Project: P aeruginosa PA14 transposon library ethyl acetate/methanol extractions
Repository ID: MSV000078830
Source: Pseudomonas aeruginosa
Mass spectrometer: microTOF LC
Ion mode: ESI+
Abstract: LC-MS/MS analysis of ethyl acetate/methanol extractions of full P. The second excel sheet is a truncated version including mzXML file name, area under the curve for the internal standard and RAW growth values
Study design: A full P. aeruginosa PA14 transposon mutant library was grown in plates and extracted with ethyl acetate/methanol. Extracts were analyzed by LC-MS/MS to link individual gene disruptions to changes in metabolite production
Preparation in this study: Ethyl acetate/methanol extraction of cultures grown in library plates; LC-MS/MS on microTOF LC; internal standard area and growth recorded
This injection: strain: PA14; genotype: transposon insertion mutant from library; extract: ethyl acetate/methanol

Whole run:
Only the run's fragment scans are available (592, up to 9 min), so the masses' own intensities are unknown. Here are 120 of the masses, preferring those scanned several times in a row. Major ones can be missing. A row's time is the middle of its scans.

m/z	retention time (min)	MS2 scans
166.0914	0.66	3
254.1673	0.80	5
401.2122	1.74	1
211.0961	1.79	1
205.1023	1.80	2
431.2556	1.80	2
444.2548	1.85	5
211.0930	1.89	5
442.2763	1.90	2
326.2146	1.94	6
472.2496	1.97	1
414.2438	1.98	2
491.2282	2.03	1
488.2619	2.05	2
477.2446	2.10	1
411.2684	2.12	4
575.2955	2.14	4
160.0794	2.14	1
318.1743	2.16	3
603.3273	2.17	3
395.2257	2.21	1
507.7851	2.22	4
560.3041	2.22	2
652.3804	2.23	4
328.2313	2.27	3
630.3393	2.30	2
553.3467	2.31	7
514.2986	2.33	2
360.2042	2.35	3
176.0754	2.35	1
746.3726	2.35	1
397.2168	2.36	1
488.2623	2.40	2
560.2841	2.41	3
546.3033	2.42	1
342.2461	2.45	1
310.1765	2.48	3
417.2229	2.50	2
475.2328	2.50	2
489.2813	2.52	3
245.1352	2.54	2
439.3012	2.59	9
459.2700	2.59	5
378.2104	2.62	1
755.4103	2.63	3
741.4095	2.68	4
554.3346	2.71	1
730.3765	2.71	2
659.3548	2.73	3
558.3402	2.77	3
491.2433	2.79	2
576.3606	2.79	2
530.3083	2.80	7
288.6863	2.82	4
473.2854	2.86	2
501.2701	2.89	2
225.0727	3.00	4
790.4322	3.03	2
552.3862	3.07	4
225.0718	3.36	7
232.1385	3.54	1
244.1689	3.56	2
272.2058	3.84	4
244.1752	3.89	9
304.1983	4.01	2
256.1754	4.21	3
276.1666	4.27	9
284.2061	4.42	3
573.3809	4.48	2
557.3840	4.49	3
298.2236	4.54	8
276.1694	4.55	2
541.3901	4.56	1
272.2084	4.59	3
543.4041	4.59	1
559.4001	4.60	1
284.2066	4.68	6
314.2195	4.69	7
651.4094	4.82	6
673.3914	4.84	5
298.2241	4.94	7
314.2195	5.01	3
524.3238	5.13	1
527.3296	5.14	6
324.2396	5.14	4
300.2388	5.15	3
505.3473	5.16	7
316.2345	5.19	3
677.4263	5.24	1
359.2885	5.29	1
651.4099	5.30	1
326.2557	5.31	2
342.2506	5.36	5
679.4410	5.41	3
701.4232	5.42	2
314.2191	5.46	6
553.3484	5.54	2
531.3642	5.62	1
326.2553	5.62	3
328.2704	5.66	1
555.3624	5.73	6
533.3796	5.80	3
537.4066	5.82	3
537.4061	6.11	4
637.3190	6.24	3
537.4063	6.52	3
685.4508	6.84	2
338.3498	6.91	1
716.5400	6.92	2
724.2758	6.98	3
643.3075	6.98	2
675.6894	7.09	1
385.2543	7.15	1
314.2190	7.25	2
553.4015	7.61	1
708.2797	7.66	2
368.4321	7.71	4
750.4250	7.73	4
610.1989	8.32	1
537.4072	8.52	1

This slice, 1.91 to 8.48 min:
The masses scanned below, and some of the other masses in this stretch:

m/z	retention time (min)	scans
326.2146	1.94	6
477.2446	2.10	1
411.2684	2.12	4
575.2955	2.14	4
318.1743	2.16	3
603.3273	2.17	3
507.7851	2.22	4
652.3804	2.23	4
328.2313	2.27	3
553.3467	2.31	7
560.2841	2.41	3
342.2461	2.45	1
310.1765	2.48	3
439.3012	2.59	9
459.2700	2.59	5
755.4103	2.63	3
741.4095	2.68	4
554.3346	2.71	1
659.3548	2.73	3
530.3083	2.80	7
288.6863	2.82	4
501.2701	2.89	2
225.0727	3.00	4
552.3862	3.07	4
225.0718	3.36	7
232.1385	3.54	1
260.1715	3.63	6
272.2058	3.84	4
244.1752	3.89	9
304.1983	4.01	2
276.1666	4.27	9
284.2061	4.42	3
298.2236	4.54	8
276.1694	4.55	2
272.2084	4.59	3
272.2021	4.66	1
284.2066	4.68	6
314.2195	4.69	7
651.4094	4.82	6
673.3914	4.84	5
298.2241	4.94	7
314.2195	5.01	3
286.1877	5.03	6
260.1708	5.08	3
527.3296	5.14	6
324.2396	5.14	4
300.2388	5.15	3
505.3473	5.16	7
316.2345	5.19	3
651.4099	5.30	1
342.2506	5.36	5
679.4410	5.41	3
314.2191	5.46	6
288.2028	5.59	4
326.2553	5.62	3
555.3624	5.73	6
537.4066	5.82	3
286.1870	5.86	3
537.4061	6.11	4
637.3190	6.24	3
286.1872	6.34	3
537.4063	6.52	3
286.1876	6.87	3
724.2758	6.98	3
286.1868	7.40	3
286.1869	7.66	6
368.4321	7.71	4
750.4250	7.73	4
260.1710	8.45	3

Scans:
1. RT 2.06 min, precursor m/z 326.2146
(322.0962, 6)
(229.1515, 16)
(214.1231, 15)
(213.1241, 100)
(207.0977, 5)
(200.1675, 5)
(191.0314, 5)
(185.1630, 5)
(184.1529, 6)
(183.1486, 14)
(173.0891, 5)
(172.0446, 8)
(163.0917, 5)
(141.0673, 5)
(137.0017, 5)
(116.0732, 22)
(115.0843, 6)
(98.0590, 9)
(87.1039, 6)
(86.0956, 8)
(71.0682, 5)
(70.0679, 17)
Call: Tentative composition C21H28NO2+. This scan alone may not settle the call. Much of the strong signal is not assigned to this ion.

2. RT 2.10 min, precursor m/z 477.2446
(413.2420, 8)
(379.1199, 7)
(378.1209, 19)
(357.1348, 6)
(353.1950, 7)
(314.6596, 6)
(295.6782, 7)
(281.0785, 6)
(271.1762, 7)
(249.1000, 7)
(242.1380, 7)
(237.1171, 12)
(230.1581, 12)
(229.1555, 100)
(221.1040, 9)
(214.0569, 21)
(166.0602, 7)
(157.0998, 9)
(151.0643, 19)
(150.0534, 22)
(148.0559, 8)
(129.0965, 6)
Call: C20H37N4O7S+; most likely C20H36N4O7S as [M+H]+. No structure assigned. This scan alone may not settle the call.
Peak assignments:
357.1348 = C17H25O6S+
281.0785 = C9H17N2O6S+
271.1762 = C12H23N4O3+
242.1380 = C12H20NO4+
229.1555 = C11H21N2O3+
166.0602 = C7H8N3O2+
157.0998 = C12H13+

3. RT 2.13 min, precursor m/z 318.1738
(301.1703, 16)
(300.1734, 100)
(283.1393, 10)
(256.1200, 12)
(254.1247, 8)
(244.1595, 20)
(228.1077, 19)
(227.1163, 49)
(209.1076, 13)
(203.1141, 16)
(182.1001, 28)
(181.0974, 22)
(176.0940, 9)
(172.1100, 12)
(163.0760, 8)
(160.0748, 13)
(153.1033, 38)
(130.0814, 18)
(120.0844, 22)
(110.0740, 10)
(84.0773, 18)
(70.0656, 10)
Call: Tentative composition C18H24NO4+. This scan alone may not settle the call. Much of the strong signal is not assigned to this ion.

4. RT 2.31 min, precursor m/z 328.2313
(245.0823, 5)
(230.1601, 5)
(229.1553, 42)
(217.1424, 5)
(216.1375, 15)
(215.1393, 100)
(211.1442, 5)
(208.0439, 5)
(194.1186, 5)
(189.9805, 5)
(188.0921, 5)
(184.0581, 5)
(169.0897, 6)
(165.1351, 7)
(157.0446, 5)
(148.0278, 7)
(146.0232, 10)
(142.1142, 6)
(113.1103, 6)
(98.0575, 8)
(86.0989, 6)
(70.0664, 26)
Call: Tentative composition C14H34NO7+. This spectrum alone may not be enough to confirm it. Much of the strong signal is not assigned to this ion.

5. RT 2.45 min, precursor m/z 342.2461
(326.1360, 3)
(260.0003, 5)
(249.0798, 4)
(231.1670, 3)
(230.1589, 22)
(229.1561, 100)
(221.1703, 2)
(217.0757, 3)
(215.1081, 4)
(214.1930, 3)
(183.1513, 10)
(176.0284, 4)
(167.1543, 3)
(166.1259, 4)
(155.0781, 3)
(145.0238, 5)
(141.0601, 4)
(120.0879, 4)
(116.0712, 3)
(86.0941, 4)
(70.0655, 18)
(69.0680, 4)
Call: Tentative composition C22H32NO2+. This scan alone may not settle the call.
Peak assignments:
229.1561 = C16H21O+
215.1081 = C14H15O2+
70.0655 = C4H8N+
69.0680 = C5H9+

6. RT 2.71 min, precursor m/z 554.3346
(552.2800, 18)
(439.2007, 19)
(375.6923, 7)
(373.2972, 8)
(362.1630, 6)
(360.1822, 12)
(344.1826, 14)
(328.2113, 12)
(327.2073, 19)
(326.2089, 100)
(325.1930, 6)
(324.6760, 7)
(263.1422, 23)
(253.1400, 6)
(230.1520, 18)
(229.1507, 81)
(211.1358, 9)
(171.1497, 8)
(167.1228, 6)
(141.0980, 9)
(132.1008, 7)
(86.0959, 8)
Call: Tentative composition C26H45N6O7+. The selected precursor is its M+1 isotope peak.

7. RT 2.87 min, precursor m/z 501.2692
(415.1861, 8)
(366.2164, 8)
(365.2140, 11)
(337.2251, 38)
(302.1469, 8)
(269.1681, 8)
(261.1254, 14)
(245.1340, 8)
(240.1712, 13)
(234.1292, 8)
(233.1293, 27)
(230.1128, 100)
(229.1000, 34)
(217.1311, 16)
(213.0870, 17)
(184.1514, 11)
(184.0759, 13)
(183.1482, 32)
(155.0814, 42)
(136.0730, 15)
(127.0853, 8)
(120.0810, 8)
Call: Tentative composition C21H37N6O8+. This spectrum alone may not be enough to confirm it.
Peak assignments:
302.1469 = C11H20N5O5+
269.1681 = C10H25N2O6+
240.1712 = C12H22N3O2+
234.1292 = C17H16N+
233.1293 = C13H17N2O2+
230.1128 = C9H16N3O4+
184.0759 = C12H10NO+
183.1482 = C10H19N2O+
155.0814 = C7H11N2O2+
120.0810 = C8H10N+

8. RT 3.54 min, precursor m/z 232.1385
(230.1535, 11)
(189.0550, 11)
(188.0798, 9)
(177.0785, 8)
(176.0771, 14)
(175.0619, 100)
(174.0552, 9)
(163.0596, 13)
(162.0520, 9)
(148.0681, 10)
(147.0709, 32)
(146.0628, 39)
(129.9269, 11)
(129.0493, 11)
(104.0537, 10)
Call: Likely calcium adduct ion: CaC13H22N+.

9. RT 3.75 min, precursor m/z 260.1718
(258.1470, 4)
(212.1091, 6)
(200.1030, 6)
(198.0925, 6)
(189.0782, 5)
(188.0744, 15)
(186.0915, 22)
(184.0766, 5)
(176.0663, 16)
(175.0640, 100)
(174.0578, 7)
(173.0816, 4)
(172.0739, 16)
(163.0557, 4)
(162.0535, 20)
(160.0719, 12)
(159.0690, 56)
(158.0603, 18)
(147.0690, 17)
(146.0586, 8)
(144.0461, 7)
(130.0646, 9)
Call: Likely calcium adduct ion: CaC15H26N+.

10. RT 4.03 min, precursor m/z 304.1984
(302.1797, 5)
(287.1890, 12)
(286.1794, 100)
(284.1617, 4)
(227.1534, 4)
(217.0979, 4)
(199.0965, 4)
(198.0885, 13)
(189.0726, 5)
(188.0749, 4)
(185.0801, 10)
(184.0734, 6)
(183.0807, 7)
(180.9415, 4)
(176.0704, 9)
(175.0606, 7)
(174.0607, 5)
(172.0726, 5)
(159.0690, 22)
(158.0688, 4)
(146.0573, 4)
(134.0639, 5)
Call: Likely calcium adduct ion: CaC17H30NO+.

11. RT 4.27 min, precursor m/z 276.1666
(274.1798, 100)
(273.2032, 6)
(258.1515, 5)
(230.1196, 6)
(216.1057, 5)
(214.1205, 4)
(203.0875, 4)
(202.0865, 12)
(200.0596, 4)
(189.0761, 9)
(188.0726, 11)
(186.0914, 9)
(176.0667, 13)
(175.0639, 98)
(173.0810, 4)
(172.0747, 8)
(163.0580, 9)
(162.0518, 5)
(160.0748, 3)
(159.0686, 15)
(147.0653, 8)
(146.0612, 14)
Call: Likely calcium adduct ion: CaC15H26NO+. This scan alone may not settle the call.

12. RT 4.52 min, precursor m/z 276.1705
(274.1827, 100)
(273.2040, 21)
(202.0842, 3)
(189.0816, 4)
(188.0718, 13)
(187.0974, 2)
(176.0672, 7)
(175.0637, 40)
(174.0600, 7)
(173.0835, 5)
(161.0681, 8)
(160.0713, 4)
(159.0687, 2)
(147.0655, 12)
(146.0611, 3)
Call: Tentative composition C15H22N3O2+. This spectrum alone may not be enough to confirm it. Much of the strong signal is not assigned to this ion.

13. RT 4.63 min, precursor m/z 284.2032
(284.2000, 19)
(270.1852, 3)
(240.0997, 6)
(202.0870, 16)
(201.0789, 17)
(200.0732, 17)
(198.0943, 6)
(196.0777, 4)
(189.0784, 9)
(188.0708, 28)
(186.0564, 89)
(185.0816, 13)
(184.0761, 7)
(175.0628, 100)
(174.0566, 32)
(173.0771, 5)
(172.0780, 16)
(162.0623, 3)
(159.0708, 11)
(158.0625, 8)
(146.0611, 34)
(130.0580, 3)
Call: Tentative composition C19H26NO+. This scan alone may not settle the call. Much of the strong signal is not assigned to this ion.

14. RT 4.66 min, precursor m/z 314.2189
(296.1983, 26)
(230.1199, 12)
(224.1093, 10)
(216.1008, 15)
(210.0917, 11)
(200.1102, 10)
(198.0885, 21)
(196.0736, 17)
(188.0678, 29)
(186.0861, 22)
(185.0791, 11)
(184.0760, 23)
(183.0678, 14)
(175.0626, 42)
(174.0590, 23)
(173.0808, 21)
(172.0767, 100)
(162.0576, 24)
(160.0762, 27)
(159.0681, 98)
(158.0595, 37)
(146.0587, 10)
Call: Likely calcium adduct ion: CaC17H33NNa+.

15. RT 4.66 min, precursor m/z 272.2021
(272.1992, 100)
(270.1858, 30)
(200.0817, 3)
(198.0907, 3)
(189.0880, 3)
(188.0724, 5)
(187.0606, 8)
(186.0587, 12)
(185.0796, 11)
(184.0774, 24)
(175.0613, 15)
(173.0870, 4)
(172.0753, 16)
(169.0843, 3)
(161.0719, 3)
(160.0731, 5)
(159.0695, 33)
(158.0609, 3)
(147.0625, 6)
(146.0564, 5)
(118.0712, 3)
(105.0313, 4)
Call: C18H26NO+; most likely C18H25NO as [M+H]+. No structure assigned.

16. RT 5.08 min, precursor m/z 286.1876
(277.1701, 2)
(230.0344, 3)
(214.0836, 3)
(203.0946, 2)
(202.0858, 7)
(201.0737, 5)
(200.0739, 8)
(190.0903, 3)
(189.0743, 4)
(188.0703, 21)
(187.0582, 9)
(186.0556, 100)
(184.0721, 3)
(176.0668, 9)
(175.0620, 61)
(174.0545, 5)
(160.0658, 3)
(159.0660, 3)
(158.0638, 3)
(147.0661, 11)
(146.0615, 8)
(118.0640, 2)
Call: Likely calcium adduct ion: CaC15H29NNa+.

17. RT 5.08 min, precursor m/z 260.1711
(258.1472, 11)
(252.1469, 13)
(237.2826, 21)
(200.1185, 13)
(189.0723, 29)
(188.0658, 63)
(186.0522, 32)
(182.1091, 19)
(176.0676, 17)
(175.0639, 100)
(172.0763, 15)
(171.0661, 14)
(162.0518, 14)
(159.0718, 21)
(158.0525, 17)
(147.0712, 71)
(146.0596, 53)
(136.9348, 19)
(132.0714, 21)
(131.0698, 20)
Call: Likely calcium adduct ion: CaC15H26N+. This scan alone may not settle the call.

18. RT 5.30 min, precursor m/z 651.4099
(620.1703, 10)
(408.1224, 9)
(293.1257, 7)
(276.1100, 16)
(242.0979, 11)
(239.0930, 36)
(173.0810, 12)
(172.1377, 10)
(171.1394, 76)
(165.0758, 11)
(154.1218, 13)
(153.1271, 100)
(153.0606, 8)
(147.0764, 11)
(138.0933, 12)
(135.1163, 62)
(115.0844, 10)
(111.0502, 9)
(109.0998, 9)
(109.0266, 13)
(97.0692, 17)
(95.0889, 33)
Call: Tentative composition C36H59O10+.
Peak assignments:
293.1257 = C12H21O8+
239.0930 = C12H15O5+
173.0810 = C8H13O4+
171.1394 = C10H19O2+
165.0758 = C6H13O5+
153.1271 = C10H17O+
135.1163 = C10H15+
109.0998 = C8H13+
109.0266 = C6H5O2+

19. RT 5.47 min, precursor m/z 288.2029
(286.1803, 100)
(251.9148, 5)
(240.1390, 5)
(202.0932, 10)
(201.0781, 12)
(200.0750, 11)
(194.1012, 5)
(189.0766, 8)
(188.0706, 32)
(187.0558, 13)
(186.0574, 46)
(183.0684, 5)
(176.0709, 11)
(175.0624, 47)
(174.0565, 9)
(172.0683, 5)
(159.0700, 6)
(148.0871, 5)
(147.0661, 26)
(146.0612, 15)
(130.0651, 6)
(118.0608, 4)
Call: Likely calcium adduct ion: CaC17H30N+.

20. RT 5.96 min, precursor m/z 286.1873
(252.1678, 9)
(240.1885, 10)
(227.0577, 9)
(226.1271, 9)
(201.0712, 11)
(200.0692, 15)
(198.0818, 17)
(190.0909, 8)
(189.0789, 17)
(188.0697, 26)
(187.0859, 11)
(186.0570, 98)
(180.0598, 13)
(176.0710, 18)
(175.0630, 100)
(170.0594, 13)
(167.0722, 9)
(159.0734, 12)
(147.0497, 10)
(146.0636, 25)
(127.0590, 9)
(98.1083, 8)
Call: Likely calcium adduct ion: CaC17H28N+. This scan alone may not settle the call.

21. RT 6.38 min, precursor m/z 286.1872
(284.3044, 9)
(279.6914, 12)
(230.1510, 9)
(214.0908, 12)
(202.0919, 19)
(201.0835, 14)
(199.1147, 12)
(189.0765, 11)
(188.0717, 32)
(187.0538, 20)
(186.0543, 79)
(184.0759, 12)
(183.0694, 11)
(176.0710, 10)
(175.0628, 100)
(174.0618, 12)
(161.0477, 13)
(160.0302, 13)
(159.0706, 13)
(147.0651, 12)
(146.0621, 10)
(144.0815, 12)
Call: Likely calcium adduct ion: CaC17H28N+. This scan alone may not settle the call.

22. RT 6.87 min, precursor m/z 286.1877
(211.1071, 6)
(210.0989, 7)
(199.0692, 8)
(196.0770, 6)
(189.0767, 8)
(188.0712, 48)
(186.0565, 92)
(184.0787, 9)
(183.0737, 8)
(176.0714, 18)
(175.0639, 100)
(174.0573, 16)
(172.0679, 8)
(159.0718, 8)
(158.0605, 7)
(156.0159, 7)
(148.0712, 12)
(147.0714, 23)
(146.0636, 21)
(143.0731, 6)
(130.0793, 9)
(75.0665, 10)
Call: Likely calcium adduct ion: CaC17H28N+.

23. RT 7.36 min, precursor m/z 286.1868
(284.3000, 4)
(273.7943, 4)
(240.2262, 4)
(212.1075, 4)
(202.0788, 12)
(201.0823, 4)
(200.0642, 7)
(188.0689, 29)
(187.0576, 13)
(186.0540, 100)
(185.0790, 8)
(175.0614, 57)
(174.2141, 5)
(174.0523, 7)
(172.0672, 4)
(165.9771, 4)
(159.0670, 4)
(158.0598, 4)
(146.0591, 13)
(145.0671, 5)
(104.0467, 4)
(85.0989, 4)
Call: Likely calcium adduct ion: CaC17H28N+. This scan alone may not settle the call.

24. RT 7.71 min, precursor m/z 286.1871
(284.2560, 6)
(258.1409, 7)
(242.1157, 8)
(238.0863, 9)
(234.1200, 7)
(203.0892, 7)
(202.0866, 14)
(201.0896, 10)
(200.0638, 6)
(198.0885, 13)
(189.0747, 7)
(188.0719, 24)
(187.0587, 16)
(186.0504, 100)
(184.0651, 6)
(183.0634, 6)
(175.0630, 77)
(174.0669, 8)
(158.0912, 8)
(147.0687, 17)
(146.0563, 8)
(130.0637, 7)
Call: Likely calcium adduct ion: CaC17H28N+. This scan alone may not settle the call.

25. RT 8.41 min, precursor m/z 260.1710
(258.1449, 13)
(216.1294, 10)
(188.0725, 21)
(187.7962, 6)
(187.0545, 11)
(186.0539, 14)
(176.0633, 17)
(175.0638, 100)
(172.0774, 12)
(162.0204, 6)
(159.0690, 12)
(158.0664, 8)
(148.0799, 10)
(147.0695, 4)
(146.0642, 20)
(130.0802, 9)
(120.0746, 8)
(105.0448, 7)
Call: Likely calcium adduct ion: CaC15H26N+. This scan alone may not settle the call.

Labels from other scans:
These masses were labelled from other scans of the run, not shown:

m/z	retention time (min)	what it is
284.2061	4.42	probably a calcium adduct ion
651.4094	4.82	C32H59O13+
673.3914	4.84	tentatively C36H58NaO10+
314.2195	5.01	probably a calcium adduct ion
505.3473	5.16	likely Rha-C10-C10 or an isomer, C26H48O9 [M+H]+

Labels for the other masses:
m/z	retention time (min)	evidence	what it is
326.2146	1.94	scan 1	tentatively C21H28NO2+ (the spectrum may be mixed)
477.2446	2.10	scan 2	probably C20H36N4O7S [M+H]+
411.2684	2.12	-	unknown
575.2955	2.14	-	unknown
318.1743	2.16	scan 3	tentatively C18H24NO4+ (the spectrum may be mixed)
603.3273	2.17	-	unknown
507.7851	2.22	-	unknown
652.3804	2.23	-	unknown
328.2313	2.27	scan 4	tentatively C14H34NO7+ (the spectrum may be mixed)
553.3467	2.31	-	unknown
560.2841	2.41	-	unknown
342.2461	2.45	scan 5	tentatively C22H32NO2+
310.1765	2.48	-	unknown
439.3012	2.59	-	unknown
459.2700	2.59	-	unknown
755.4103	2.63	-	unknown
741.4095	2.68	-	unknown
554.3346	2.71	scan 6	perhaps an isotope peak of C26H45N6O7+
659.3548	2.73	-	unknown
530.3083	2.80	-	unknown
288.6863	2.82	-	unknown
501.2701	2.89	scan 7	tentatively C21H37N6O8+
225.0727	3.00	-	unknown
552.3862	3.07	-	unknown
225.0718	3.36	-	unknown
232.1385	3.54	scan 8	probably a calcium adduct ion
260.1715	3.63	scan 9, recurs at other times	probably a calcium adduct ion (perhaps background, or a peak's tail)
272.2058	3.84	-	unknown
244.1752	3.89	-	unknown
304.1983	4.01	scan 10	probably a calcium adduct ion
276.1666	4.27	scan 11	probably a calcium adduct ion
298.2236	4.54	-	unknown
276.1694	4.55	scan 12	tentatively C15H22N3O2+ (the spectrum may be mixed)
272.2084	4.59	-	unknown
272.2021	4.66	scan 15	probably C18H25NO [M+H]+
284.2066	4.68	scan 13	tentatively C19H26NO+ (the spectrum may be mixed)
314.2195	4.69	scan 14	probably a calcium adduct ion
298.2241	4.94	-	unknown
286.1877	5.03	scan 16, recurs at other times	probably a calcium adduct ion (perhaps background, or a peak's tail)
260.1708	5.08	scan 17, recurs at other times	probably a calcium adduct ion (perhaps background, or a peak's tail)
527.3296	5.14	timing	probably [M+Na]+ of the molecule that gives 505.3473 (likely Rha-C10-C10 or an isomer)
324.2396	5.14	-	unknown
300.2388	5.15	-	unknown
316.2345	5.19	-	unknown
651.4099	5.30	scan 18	tentatively C36H59O10+
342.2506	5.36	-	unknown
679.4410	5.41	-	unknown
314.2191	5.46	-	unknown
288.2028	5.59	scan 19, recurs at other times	probably a calcium adduct ion (perhaps background, or a peak's tail)
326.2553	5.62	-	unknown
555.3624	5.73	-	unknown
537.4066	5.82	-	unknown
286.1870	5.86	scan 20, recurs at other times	probably a calcium adduct ion (perhaps background, or a peak's tail)
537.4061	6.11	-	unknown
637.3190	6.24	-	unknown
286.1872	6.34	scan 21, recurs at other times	probably a calcium adduct ion (perhaps background, or a peak's tail)
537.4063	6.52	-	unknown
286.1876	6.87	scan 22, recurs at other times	probably a calcium adduct ion (perhaps background, or a peak's tail)
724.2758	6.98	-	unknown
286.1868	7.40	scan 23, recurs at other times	probably a calcium adduct ion (perhaps background, or a peak's tail)
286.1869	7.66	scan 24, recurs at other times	probably a calcium adduct ion (perhaps background, or a peak's tail)
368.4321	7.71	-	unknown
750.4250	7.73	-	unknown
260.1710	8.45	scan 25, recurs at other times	probably a calcium adduct ion (perhaps background, or a peak's tail)

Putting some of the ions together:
- At 5.16 min, 2 masses probably come from one molecule, likely Rha-C10-C10 or an isomer (C26H48O9): 505.3473 [M+H]+ and 527.3296 [M+Na]+.